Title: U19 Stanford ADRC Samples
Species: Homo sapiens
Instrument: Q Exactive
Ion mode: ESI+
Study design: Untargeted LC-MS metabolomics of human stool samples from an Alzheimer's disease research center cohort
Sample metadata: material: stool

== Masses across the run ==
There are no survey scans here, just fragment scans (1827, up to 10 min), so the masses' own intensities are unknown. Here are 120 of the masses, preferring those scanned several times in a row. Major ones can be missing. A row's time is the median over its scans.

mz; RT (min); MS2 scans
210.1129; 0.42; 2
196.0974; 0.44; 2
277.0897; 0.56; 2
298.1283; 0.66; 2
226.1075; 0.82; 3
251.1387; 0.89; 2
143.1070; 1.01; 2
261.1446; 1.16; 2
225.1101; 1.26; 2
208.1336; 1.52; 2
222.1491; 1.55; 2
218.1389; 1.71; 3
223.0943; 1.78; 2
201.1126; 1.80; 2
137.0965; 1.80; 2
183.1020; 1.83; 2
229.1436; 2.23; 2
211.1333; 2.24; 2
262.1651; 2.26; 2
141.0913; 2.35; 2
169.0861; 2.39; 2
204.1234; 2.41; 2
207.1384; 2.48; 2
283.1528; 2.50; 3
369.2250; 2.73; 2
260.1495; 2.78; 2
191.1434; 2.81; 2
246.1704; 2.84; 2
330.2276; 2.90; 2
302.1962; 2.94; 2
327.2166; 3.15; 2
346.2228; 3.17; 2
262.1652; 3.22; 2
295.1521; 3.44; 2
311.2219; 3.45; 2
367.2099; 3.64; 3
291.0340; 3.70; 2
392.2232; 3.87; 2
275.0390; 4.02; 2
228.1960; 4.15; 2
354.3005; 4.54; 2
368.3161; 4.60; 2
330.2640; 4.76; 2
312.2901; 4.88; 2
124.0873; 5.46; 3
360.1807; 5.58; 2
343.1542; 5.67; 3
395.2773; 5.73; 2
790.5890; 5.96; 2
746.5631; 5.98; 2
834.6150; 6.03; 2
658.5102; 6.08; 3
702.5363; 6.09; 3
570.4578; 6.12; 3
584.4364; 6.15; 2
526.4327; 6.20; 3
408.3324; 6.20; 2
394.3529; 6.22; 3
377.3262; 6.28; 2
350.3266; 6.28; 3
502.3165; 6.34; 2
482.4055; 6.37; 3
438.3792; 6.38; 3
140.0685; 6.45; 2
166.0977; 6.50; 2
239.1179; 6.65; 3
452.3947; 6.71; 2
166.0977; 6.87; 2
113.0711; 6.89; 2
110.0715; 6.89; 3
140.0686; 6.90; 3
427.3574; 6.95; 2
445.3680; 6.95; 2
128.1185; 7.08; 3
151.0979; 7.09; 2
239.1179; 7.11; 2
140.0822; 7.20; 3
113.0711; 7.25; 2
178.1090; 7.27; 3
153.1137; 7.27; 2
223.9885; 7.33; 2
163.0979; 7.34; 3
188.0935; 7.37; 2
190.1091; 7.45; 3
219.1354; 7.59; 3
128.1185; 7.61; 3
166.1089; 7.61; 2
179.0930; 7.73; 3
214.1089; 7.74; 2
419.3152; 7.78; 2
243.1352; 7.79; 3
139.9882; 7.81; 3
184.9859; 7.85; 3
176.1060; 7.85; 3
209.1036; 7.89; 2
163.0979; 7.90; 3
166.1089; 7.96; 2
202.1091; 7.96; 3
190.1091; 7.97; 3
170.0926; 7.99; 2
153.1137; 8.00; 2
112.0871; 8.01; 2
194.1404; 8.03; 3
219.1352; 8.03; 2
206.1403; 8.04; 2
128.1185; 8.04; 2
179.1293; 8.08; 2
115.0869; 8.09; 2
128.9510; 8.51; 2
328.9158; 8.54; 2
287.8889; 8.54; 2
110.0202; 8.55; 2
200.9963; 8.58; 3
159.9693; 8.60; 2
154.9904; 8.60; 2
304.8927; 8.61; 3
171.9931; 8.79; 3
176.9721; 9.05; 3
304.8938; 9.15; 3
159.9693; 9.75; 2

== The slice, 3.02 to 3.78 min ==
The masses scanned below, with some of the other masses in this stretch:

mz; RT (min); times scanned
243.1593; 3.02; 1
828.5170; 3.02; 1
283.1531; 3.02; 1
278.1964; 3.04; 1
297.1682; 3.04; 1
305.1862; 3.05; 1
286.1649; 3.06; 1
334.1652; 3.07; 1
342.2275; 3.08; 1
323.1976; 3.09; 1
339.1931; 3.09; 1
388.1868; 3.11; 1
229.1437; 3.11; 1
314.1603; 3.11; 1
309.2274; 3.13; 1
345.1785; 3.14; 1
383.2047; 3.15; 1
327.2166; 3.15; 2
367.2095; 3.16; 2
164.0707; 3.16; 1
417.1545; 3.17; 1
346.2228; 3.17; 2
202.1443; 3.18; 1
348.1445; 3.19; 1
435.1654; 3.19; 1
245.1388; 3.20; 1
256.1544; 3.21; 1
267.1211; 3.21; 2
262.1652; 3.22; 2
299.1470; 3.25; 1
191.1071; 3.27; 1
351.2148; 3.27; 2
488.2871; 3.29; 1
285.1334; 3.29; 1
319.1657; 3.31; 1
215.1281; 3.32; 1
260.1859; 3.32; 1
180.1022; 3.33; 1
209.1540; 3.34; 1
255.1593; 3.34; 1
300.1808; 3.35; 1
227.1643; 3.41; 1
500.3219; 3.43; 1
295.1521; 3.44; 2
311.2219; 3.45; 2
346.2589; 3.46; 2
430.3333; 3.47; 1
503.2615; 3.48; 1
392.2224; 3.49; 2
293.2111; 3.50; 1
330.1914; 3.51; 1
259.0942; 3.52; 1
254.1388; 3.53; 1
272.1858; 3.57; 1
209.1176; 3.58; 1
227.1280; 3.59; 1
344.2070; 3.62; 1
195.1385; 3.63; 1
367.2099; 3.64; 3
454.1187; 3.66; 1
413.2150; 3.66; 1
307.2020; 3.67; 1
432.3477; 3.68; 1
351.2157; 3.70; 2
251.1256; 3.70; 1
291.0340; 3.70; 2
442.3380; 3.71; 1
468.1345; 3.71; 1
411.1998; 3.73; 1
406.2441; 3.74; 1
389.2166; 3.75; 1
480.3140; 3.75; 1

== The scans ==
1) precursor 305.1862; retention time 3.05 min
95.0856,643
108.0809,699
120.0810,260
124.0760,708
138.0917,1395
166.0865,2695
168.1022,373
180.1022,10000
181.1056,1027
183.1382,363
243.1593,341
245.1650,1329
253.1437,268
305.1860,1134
The ion is C17H25N2O3+.
Peaks: 95.0856 C7H11+; 108.0809 C7H10N+; 124.0760 C7H10NO+; 138.0917 C8H12NO+; 166.0865 C9H12NO2+; 180.1022 C10H14NO2+; 245.1650 C15H21N2O+; 305.1860 precursor

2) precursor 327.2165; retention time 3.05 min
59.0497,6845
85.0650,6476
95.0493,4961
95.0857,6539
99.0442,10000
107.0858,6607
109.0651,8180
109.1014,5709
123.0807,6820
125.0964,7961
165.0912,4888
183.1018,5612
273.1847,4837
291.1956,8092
The ion is C18H31O5+.
Peaks: 59.0497 C3H7O+; 85.0650 C5H9O+; 95.0493 C6H7O+; 95.0857 C7H11+; 99.0442 C5H7O2+; 107.0858 C8H11+; 109.0651 C7H9O+; 109.1014 C8H13+; 123.0807 C8H11O+; 125.0964 C8H13O+; 165.0912 C10H13O2+; 183.1018 C10H15O3+; 273.1847 C18H25O2+; 291.1956 C18H27O3+

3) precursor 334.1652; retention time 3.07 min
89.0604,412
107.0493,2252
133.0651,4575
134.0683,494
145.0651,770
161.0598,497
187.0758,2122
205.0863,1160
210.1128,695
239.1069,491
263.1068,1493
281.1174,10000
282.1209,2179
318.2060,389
C18H24NO5+; most likely C18H20O5 as [M+NH4]+. No structure assigned.
Peaks: 107.0493 C7H7O+; 133.0651 C9H9O+; 145.0651 C10H9O+; 161.0598 C10H9O2+; 187.0758 C12H11O2+; 205.0863 C12H13O3+; 210.1128 C11H16NO3+; 239.1069 C16H15O2+; 263.1068 C18H15O2+; 281.1174 C18H17O3+

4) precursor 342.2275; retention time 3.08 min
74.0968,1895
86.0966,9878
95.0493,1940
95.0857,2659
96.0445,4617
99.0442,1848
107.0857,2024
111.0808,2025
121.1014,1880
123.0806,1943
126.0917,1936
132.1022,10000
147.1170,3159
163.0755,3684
C18H32NO5+; most likely C18H31NO5 as [M+H]+. No structure assigned. Class: Carboxylic acids and derivatives.
Peaks: 74.0968 C4H12N+; 86.0966 C5H12N+; 95.0493 C6H7O+; 95.0857 C7H11+; 96.0445 C5H6NO+; 99.0442 C5H7O2+; 107.0857 C8H11+; 111.0808 C7H11O+; 121.1014 C9H13+; 123.0806 C8H11O+; 126.0917 C7H12NO+; 132.1022 C6H14NO2+; 147.1170 C11H15+; 163.0755 C10H11O2+

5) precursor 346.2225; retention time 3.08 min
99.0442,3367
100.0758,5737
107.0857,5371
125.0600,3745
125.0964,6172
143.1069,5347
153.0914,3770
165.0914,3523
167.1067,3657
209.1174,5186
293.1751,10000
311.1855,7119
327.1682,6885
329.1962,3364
The ion is C17H32NO6+.
Peaks: 99.0442 C5H7O2+; 107.0857 C8H11+; 125.0600 C7H9O2+; 125.0964 C8H13O+; 143.1069 C8H15O2+; 153.0914 C9H13O2+; 165.0914 C10H13O2+; 167.1067 C10H15O2+; 293.1751 C17H25O4+; 311.1855 C17H27O5+; 329.1962 C17H29O6+

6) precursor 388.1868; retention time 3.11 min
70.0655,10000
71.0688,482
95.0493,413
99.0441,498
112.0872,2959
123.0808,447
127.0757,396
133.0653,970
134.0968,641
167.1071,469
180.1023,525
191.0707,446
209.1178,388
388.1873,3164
Candidate ion formulas, none certain: C20H26N3O5+, score 0.69. If right, neutral C20H25N3O5, [M+H]+. If C20H26N3O5+: assigned product ions: 191.0707 C11H11O3+, 180.1023 C10H14NO2+, 167.1071 C10H15O2+, 134.0968 C9H12N+, 133.0653 C9H9O+, 123.0808 C8H11O+, 112.0872 C5H10N3+, 99.0441 C5H7O2+, 95.0493 C6H7O+, 70.0655 C4H8N+. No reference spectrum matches.

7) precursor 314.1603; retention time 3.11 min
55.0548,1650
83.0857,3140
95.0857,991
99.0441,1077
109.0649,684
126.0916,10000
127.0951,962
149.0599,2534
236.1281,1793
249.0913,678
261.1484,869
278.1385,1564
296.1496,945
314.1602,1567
C15H24NO6+; most likely C15H23NO6 as [M+H]+. No structure assigned.
Peaks: 55.0548 C4H7+; 83.0857 C6H11+; 95.0857 C7H11+; 99.0441 C5H7O2+; 109.0649 C7H9O+; 126.0916 C7H12NO+; 149.0599 C9H9O2+; 236.1281 C13H18NO3+; 278.1385 C15H20NO4+; 296.1496 C15H22NO5+; 314.1602 precursor

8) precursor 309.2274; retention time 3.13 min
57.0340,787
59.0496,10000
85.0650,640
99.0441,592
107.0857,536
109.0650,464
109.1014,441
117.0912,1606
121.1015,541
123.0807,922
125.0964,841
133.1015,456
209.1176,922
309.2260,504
C15H33O6+; most likely C15H32O6 as [M+H]+. No structure assigned. Class: Organooxygen compounds.
Peaks: 57.0340 C3H5O+; 59.0496 C3H7O+; 85.0650 C5H9O+; 99.0441 C5H7O2+; 107.0857 C8H11+; 109.0650 C7H9O+; 109.1014 C8H13+; 117.0912 C6H13O2+; 121.1015 C9H13+; 123.0807 C8H11O+; 125.0964 C8H13O+; 133.1015 C10H13+; 309.2260 precursor

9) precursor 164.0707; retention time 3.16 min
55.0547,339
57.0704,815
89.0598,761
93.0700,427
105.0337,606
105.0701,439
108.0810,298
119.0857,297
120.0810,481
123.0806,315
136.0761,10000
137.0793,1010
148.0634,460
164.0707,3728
The ion is C9H10NO2+.
Peaks: 93.0700 C7H9+; 105.0337 C7H5O+; 105.0701 C8H9+; 120.0810 C8H10N+; 136.0761 C8H10NO+; 164.0707 precursor

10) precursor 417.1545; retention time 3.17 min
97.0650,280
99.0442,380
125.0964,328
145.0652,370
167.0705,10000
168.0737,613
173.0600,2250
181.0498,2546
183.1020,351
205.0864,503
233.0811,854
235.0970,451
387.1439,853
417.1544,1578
The ion is C22H25O8+.
Chance of each structure for C22H26O9 [M+H-H2O]+: Ciwujiatone, COc1cc(C(=O)C2COC(c3cc(OC)c(O)c(OC)c3)C2CO)cc(OC)c1O 0.34; something else 0.66
Peaks: 167.0705 C9H11O3+; 173.0600 C11H9O2+; 181.0498 C9H9O4+; 205.0864 C12H13O3+; 233.0811 C13H13O4+; 235.0970 C13H15O4+; 387.1439 C21H23O7+; 417.1544 precursor

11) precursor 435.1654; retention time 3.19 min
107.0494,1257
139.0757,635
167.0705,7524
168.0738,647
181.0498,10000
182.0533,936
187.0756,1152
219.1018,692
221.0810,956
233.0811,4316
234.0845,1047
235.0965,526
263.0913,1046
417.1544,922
C22H27O9+; most likely C22H26O9 as [M+H]+. No structure assigned.
Chance of each structure for C22H26O9 [M+H]+: Ciwujiatone, COc1cc(C(=O)C2COC(c3cc(OC)c(O)c(OC)c3)C2CO)cc(OC)c1O 0.49; something else 0.51
Peaks: 107.0494 C7H7O+; 139.0757 C8H11O2+; 167.0705 C9H11O3+; 181.0498 C9H9O4+; 187.0756 C12H11O2+; 219.1018 C13H15O3+; 221.0810 C12H13O4+; 233.0811 C13H13O4+; 235.0965 C13H15O4+; 263.0913 C14H15O5+; 417.1544 C22H25O8+

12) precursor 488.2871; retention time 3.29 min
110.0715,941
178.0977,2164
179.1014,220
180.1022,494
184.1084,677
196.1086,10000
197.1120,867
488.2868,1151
Small ions: 110.0715 C5H8N3+. Candidate ion formulas, none certain: C25H38N5O5+, score 0.23. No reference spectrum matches.

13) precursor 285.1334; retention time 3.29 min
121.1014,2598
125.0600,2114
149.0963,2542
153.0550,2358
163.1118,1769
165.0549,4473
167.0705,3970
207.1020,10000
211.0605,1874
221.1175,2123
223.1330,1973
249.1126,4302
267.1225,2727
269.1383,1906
C14H21O6+; most likely C14H20O6 as [M+H]+. No structure assigned.
Chance of each structure for C14H20O6 [M+H]+: Cc1c(CCCC(C)O)oc(CCC(=O)O)c1C(=O)O 0.20; something else 0.80
Peaks: 121.1014 C9H13+; 125.0600 C7H9O2+; 149.0963 C10H13O+; 153.0550 C8H9O3+; 163.1118 C11H15O+; 165.0549 C9H9O3+; 167.0705 C9H11O3+; 207.1020 C12H15O3+; 211.0605 C10H11O5+; 221.1175 C13H17O3+; 223.1330 C13H19O3+; 249.1126 C14H17O4+; 267.1225 C14H19O5+

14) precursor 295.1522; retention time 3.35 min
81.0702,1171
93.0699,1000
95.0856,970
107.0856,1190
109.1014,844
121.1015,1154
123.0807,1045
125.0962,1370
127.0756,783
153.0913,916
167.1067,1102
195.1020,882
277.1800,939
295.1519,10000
The ion is C14H24NaO5+. This ion alone may not settle the call.
Peaks: 81.0702 C6H9+; 93.0699 C7H9+; 95.0856 C7H11+; 107.0856 C8H11+; 109.1014 C8H13+; 121.1015 C9H13+; 123.0807 C8H11O+; 125.0962 C8H13O+; 127.0756 C7H11O2+; 153.0913 C9H13O2+; 167.1067 C10H15O2+; 195.1020 C11H15O3+; 295.1519 precursor

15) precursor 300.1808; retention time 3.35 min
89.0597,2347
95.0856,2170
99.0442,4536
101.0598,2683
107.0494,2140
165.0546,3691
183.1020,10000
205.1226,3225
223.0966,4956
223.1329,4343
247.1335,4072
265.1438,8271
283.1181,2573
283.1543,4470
The ion is C15H26NO5+.
Peaks: 89.0597 C4H9O2+; 95.0856 C7H11+; 99.0442 C5H7O2+; 101.0598 C5H9O2+; 107.0494 C7H7O+; 165.0546 C9H9O3+; 183.1020 C10H15O3+; 205.1226 C13H17O2+; 223.0966 C12H15O4+; 223.1329 C13H19O3+; 247.1335 C15H19O3+; 265.1438 C15H21O4+; 283.1543 C15H23O5+

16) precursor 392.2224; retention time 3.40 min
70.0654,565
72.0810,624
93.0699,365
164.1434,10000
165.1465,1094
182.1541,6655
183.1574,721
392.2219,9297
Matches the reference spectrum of Trospium. Formula C25H30NO3, ion [M]+, structure O=C(OC1CC2CCC(C1)[N+]21CCCC1)C(O)(c1ccccc1)c1ccccc1.
Peaks: 70.0654 C4H8N+ pyrrolinium (proline/pyrrolidine immonium); 72.0810 C4H10N+; 93.0699 C7H9+; 164.1434 C11H18N+; 182.1541 C11H20NO+; 392.2219 precursor

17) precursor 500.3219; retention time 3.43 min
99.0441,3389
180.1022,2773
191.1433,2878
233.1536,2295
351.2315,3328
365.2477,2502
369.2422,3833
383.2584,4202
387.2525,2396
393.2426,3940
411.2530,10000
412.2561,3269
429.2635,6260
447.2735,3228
Best ion formula, uncertain: C26H46NO8+.
Peaks: 99.0441 C5H7O2+; 180.1022 C10H14NO2+; 191.1433 C13H19O+; 233.1536 C15H21O2+; 351.2315 C24H31O2+; 365.2477 C25H33O2+; 369.2422 C24H33O3+; 383.2584 C25H35O3+; 387.2525 C24H35O4+; 411.2530 C26H35O4+; 429.2635 C26H37O5+; 447.2735 C26H39O6+

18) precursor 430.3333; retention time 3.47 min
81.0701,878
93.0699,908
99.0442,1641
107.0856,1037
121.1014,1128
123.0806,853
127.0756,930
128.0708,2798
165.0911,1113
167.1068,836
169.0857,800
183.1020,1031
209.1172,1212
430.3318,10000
The ion is C27H44NO3+.
Peaks: 81.0701 C6H9+; 93.0699 C7H9+; 99.0442 C5H7O2+; 107.0856 C8H11+; 121.1014 C9H13+; 123.0806 C8H11O+; 127.0756 C7H11O2+; 128.0708 C6H10NO2+; 165.0911 C10H13O2+; 167.1068 C10H15O2+; 169.0857 C9H13O3+; 183.1020 C10H15O3+; 209.1172 C12H17O3+; 430.3318 precursor

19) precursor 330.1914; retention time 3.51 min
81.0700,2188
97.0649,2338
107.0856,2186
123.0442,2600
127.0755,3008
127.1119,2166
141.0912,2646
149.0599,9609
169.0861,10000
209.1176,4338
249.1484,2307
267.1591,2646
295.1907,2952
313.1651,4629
C16H28NO6+; most likely C16H24O6 as [M+NH4]+. No structure assigned.
Peaks: 81.0700 C6H9+; 97.0649 C6H9O+; 107.0856 C8H11+; 123.0442 C7H7O2+; 127.0755 C7H11O2+; 127.1119 C8H15O+; 141.0912 C8H13O2+; 149.0599 C9H9O2+; 169.0861 C9H13O3+; 209.1176 C12H17O3+; 249.1484 C15H21O3+; 267.1591 C15H23O4+; 313.1651 C16H25O6+

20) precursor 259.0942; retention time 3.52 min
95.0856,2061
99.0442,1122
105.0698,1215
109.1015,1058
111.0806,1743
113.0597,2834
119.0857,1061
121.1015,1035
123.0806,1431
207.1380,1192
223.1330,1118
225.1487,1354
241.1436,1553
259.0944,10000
Best ion formula, uncertain: C13H16NaO4+. This ion alone may not settle the call.
Peaks: 95.0856 C7H11+; 99.0442 C5H7O2+; 105.0698 C8H9+; 109.1015 C8H13+; 111.0806 C7H11O+; 113.0597 C6H9O2+; 119.0857 C9H11+; 121.1015 C9H13+; 123.0806 C8H11O+; 259.0944 precursor

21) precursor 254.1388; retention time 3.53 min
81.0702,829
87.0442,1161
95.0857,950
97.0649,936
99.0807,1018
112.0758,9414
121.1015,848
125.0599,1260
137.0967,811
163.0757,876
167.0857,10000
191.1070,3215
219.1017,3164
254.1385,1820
The ion is C13H20NO4+.
Peaks: 81.0702 C6H9+; 87.0442 C4H7O2+; 95.0857 C7H11+; 97.0649 C6H9O+; 99.0807 C6H11O+; 121.1015 C9H13+; 125.0599 C7H9O2+; 137.0967 C9H13O+; 163.0757 C10H11O2+; 191.1070 C12H15O2+; 219.1017 C13H15O3+; 254.1385 precursor

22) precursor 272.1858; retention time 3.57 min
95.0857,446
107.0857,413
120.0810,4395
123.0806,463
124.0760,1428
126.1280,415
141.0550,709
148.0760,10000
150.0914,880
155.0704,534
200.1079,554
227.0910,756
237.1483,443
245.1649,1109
The ion is C14H26NO4+.
Peaks: 95.0857 C7H11+; 107.0857 C8H11+; 123.0806 C8H11O+; 141.0550 C7H9O3+; 155.0704 C8H11O3+; 237.1483 C14H21O3+

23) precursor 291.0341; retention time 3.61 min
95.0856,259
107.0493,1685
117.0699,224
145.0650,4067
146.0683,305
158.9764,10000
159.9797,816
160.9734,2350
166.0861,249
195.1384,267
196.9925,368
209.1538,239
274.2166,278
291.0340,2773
Best ion formula, uncertain: C16H13Cl2O+.
Peaks: 107.0493 C7H7O+; 145.0650 C10H9O+; 158.9764 C7H5Cl2+; 291.0340 precursor

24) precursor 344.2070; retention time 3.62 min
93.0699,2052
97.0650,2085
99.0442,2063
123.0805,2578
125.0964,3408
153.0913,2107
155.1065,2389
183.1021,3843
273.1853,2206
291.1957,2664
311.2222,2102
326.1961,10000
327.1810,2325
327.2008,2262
The ion is C17H30NO6+.
Peaks: 93.0699 C7H9+; 97.0650 C6H9O+; 99.0442 C5H7O2+; 123.0805 C8H11O+; 125.0964 C8H13O+; 153.0913 C9H13O2+; 155.1065 C9H15O2+; 183.1021 C10H15O3+; 326.1961 C17H28NO5+; 327.1810 C17H27O6+

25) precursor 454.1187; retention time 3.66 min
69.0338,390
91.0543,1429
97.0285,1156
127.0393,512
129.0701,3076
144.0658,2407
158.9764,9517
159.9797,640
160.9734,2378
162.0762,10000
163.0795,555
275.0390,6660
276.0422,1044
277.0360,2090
C22H26Cl2NO5+; most likely C22H25Cl2NO5 as [M+H]+. No structure assigned.
Chance of each structure for C22H25Cl2NO5 [M+H]+: OCC1OC(NC2CCC(c3ccc(Cl)c(Cl)c3)c3ccccc32)C(O)C(O)C1O 0.11; O=C(CNC1CCC(c2ccc(Cl)c(Cl)c2)c2ccccc21)C(O)C(O)C(O)CO (in silico) 0.04; something else 0.85
Peaks: 91.0543 C7H7+; 97.0285 C5H5O2+; 127.0393 C6H7O3+; 129.0701 C10H9+; 144.0658 C6H10NO3+; 158.9764 C7H5Cl2+; 162.0762 C6H12NO4+; 275.0390 C16H13Cl2+

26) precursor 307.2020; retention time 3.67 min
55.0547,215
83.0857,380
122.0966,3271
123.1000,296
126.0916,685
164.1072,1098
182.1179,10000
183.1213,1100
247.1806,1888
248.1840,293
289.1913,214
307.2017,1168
Best ion formula, uncertain: C17H27N2O3+.
Peaks: 122.0966 C8H12N+; 126.0916 C7H12NO+; 164.1072 C10H14NO+; 182.1179 C10H16NO2+; 247.1806 C15H23N2O+; 307.2017 precursor

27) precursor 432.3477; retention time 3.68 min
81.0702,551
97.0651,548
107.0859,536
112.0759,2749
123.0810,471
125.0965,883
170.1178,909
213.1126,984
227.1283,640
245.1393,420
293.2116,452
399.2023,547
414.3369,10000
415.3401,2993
C27H46NO3+; most likely C27H45NO3 as [M+H]+. No structure assigned.
Chance of each structure for C27H45NO3 [M+H]+: CC1CNC2C(C)C3C(CC4C5CCC6CC(O)CCC6(C)C5CCC43C)OC2(O)C1 0.07; Peimine, CC1CCC2N(C1)CC1C3CC4C(CC(O)C5CC(O)CCC54C)C3CCC1C2(C)O 0.05; something else 0.88
Peaks: 81.0702 C6H9+; 97.0651 C6H9O+; 107.0859 C8H11+; 112.0759 C6H10NO+; 123.0810 C8H11O+; 125.0965 C8H13O+; 170.1178 C9H16NO2+; 293.2116 C18H29O3+; 414.3369 C27H44NO2+

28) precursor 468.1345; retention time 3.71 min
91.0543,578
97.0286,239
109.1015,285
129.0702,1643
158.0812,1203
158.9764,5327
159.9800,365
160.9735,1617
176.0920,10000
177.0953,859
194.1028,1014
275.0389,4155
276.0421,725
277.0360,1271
C23H28Cl2NO5+; most likely C23H27Cl2NO5 as [M+H]+. No structure assigned.
Peaks: 91.0543 C7H7+; 129.0702 C10H9+; 158.0812 C7H12NO3+; 158.9764 C7H5Cl2+; 176.0920 C7H14NO4+; 194.1028 C7H16NO5+; 275.0389 C16H13Cl2+

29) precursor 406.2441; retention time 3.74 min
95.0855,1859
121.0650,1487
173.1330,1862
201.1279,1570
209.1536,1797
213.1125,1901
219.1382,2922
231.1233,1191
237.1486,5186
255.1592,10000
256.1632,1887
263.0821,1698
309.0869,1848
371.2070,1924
C19H36NO8+; most likely C19H32O8 as [M+NH4]+. No structure assigned.
Peaks: 95.0855 C7H11+; 121.0650 C8H9O+; 173.1330 C13H17+; 201.1279 C14H17O+; 209.1536 C13H21O2+; 213.1125 C11H17O4+; 219.1382 C14H19O2+; 231.1233 C11H19O5+; 255.1592 C14H23O4+; 371.2070 C19H31O7+

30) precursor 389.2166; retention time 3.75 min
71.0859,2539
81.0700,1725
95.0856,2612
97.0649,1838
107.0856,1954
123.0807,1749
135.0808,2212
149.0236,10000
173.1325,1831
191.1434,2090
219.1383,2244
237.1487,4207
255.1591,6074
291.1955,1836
Appears at about the same time as scan 29, and the two masses fit one molecule, C19H32O8, as [M+NH4]+ there and [M+H]+ here. That would make the ion C19H33O8+.
Peaks: 71.0859 C5H11+; 81.0700 C6H9+; 95.0856 C7H11+; 97.0649 C6H9O+; 107.0856 C8H11+; 123.0807 C8H11O+; 135.0808 C9H11O+; 149.0236 C8H5O3+; 173.1325 C13H17+; 191.1434 C13H19O+; 237.1487 C14H21O3+; 255.1591 C14H23O4+; 291.1955 C18H27O3+

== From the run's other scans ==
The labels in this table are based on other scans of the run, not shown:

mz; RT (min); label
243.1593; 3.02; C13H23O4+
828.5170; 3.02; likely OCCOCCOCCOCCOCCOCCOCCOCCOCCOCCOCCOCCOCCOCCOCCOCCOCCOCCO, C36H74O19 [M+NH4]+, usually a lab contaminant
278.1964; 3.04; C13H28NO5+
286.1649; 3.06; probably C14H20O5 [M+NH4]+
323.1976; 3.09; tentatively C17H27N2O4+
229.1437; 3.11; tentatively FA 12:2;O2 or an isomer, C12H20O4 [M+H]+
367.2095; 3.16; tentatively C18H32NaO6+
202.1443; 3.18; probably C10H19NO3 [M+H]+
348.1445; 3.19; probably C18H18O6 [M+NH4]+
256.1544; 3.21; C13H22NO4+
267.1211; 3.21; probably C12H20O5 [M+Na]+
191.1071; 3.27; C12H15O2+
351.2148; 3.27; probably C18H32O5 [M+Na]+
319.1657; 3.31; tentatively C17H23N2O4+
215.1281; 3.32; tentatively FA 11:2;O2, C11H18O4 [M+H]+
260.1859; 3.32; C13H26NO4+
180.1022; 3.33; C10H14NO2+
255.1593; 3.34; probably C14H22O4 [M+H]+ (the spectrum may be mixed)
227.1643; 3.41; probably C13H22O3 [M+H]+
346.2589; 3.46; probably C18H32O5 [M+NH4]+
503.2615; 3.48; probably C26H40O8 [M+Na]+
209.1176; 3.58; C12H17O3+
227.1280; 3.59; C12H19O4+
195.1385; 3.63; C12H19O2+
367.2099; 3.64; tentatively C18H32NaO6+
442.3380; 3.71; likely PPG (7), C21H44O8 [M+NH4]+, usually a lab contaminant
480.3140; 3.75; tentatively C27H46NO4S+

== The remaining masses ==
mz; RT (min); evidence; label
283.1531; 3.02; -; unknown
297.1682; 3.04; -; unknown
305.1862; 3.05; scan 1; C17H25N2O3+
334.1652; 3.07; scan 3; probably C18H20O5 [M+NH4]+
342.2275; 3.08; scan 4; probably C18H31NO5 [M+H]+
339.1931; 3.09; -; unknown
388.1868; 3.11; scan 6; unknown
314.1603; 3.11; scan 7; probably C15H23NO6 [M+H]+
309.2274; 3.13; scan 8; probably C15H32O6 [M+H]+
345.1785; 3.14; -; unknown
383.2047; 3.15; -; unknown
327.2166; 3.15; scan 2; C18H31O5+
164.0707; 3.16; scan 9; C9H10NO2+
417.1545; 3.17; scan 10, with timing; probably [M+H-H2O]+ of the molecule that gives 435.1654 (C22H26O9)
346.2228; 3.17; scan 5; C17H32NO6+
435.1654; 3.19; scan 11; probably C22H26O9 [M+H]+
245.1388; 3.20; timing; probably [M+H]+ of the molecule that gives 267.1211 (C12H20O5)
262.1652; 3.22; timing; probably [M+NH4]+ of the molecule that gives 267.1211 (C12H20O5)
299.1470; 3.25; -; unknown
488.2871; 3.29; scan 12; unknown
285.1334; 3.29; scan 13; probably C14H20O6 [M+H]+
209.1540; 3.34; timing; probably [M+H-H2O]+ of the molecule that gives 227.1643 (C13H22O3)
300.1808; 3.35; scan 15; C15H26NO5+
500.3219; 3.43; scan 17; tentatively C26H46NO8+
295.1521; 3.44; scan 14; probably C14H24NaO5+
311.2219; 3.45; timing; probably [M+H-H2O]+ of the molecule that gives 346.2589 (C18H32O5)
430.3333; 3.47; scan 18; C27H44NO3+
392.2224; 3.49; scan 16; putatively Trospium, C25H30NO3 [M]+
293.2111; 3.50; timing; probably [M+H-2H2O]+ of the molecule that gives 346.2589 (C18H32O5)
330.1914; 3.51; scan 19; probably C16H24O6 [M+NH4]+
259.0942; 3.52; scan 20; tentatively C13H16NaO4+
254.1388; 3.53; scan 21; C13H20NO4+
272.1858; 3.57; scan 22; C14H26NO4+
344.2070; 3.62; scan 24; C17H30NO6+
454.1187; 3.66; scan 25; probably C22H25Cl2NO5 [M+H]+
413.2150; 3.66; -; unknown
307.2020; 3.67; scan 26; tentatively C17H27N2O3+
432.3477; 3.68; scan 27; probably C27H45NO3 [M+H]+
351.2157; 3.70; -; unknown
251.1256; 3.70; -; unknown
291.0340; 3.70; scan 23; tentatively C16H13Cl2O+
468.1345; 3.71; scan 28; probably C23H27Cl2NO5 [M+H]+
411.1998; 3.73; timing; probably [M+Na]+ of the molecule that gives 389.2166 (C19H32O8)
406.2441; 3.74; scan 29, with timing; probably [M+NH4]+ of the molecule that gives 389.2166 (C19H32O8)
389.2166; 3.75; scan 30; probably C19H32O8 [M+H]+

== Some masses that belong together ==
- At 3.19 min, 2 masses probably come from one molecule, C22H26O9: 435.1654 [M+H]+ and 417.1545 [M+H-H2O]+.
- At 3.21 min, 3 masses probably come from one molecule, C12H20O5: 267.1211 [M+Na]+, 245.1388 [M+H]+ and 262.1652 [M+NH4]+.
- At 3.41 min, 2 masses probably come from one molecule, C13H22O3: 227.1643 [M+H]+ and 209.1540 [M+H-H2O]+.
- At 3.46 min, 3 masses probably come from one molecule, C18H32O5: 346.2589 [M+NH4]+, 311.2219 [M+H-H2O]+ and 293.2111 [M+H-2H2O]+.
- At 3.75 min, 3 masses probably come from one molecule, C19H32O8: 389.2166 [M+H]+, 411.1998 [M+Na]+ and 406.2441 [M+NH4]+.